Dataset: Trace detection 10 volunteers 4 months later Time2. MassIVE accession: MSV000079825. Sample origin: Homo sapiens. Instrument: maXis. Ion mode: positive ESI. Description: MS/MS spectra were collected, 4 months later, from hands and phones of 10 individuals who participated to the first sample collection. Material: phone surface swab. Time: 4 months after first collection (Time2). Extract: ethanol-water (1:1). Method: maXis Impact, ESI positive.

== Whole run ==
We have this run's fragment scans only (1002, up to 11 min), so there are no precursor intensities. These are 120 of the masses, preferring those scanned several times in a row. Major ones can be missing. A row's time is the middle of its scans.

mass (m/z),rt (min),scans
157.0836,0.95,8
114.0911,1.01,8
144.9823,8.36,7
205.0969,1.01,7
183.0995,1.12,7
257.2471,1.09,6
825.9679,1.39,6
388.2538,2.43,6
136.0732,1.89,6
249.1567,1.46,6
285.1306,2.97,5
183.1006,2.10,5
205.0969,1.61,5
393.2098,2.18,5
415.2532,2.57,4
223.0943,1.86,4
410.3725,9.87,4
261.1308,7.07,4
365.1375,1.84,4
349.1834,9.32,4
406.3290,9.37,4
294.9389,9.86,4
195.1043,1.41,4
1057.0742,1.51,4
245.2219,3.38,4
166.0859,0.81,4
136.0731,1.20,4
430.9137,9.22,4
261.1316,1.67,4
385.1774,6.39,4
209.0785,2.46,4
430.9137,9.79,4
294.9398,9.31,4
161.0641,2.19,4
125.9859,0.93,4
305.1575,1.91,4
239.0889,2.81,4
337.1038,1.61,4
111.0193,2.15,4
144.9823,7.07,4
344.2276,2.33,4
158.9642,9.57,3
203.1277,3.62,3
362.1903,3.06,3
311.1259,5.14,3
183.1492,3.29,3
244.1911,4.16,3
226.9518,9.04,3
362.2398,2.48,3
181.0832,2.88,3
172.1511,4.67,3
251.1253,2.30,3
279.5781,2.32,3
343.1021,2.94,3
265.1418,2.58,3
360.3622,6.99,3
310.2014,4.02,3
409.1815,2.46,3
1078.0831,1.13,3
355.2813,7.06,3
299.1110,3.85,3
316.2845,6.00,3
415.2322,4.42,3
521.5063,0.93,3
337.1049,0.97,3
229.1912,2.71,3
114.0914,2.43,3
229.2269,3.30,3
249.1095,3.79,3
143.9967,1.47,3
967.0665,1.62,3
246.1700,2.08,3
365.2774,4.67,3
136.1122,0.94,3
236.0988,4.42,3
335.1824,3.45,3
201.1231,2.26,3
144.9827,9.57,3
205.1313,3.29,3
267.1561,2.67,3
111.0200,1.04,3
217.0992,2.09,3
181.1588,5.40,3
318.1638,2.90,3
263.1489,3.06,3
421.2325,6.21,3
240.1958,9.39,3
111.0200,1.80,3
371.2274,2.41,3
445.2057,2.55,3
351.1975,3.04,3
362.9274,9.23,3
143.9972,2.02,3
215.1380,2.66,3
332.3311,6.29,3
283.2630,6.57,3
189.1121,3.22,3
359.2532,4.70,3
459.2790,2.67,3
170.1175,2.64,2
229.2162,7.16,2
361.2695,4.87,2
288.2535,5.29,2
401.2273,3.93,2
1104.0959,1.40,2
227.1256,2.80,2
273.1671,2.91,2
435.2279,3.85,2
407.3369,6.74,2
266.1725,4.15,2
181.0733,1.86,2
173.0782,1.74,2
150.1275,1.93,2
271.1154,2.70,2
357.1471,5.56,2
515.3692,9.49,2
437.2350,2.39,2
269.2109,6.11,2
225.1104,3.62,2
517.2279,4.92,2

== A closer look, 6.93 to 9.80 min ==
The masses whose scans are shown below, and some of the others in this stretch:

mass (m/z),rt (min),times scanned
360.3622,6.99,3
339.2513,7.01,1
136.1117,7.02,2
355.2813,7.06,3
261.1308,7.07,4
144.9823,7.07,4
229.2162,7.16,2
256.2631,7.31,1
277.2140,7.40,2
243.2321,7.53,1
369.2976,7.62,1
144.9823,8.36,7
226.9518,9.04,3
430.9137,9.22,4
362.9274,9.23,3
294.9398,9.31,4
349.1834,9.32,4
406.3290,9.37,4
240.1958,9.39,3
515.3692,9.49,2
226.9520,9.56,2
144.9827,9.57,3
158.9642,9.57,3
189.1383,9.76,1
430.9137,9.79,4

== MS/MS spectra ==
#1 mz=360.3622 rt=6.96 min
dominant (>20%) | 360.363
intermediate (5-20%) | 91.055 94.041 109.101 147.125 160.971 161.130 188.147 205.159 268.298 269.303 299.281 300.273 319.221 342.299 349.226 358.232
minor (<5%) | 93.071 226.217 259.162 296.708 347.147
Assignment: Tentatively Cetalkonium, CCCCCCCCCCCCCCCC[N+](C)(C)Cc1ccccc1 or a related isomer (C25H46N, [M]+).

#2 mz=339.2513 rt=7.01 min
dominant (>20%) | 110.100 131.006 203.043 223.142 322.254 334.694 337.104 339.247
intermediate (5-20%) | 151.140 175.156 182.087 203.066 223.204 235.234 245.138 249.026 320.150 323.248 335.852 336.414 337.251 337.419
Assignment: Tentative composition C18H36NaO4+. Another ion of the same compound would help confirm this. Some main peaks are unassigned, so the spectrum may be mixed.

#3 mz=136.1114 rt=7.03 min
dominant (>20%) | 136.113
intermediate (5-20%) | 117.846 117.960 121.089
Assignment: Tentative composition C9H14N+.

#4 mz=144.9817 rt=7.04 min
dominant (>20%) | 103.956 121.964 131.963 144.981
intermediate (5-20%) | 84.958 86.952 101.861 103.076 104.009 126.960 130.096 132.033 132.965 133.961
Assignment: Probably not a sample metabolite as such: iron adduct ion, FeC3H7NO2+.

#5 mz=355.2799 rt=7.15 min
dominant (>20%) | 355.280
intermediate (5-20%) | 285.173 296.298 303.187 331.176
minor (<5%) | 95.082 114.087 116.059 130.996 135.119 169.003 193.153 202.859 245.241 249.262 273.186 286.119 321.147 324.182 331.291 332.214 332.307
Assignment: Tentative composition C21H39O4+. This scan alone may not settle the call.

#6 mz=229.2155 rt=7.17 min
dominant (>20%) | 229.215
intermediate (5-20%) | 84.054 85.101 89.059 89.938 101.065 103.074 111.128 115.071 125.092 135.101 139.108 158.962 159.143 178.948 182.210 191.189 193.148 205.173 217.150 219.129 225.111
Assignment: Tentative composition C14H29O2+. This scan alone may not settle the call.

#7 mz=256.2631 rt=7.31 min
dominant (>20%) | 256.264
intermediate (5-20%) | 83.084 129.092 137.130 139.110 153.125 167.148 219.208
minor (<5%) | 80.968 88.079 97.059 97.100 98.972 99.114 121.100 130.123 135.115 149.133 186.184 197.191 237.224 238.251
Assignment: Tentative composition C16H34NO+.

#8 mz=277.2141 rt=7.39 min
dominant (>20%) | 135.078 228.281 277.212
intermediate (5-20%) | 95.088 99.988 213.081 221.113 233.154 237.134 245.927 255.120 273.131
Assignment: Composition C16H30NaO2+; not identified further. Another ion of the same compound would help confirm this. Some main peaks are unassigned, so the spectrum may be mixed.

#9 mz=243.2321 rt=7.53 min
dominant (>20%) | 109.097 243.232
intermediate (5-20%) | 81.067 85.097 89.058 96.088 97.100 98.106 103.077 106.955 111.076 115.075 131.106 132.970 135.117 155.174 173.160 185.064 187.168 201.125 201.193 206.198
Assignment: Composition C15H31O2+; not identified further. Some main peaks are unassigned, so the spectrum may be mixed.

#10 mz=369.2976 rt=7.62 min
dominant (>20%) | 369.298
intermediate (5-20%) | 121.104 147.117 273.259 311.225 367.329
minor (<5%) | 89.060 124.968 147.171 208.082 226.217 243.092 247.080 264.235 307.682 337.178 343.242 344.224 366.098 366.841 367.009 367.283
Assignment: Tentative composition C20H42NaO4+. Another ion of the same compound would help confirm this.

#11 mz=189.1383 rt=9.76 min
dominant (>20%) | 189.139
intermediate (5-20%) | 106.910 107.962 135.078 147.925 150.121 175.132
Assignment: Tentative composition C12H17N2+. This scan alone may not settle the call.

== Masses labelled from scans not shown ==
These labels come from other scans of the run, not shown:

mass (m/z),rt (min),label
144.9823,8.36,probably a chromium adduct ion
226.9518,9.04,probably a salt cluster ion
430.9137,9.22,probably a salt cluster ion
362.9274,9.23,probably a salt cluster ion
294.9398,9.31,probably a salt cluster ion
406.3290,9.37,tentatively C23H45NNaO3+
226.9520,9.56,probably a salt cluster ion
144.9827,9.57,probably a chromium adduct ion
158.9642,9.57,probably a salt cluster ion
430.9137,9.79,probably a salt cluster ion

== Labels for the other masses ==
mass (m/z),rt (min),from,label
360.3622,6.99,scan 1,"tentatively Cetalkonium or an isomer, C25H46N [M]+, usually a lab contaminant"
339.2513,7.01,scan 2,tentatively C18H36NaO4+ (the spectrum may be mixed)
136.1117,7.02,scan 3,tentatively C9H14N+
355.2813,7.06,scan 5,tentatively C21H39O4+
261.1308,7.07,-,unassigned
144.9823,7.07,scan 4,probably an iron adduct ion
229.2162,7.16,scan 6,tentatively C14H29O2+
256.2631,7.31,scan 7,tentatively C16H34NO+
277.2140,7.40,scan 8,probably C16H30NaO2+ (the spectrum may be mixed)
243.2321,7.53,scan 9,probably C15H31O2+ (the spectrum may be mixed)
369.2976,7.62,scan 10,tentatively C20H42NaO4+
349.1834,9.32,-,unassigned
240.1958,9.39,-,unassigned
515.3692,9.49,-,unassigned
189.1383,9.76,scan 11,tentatively C12H17N2+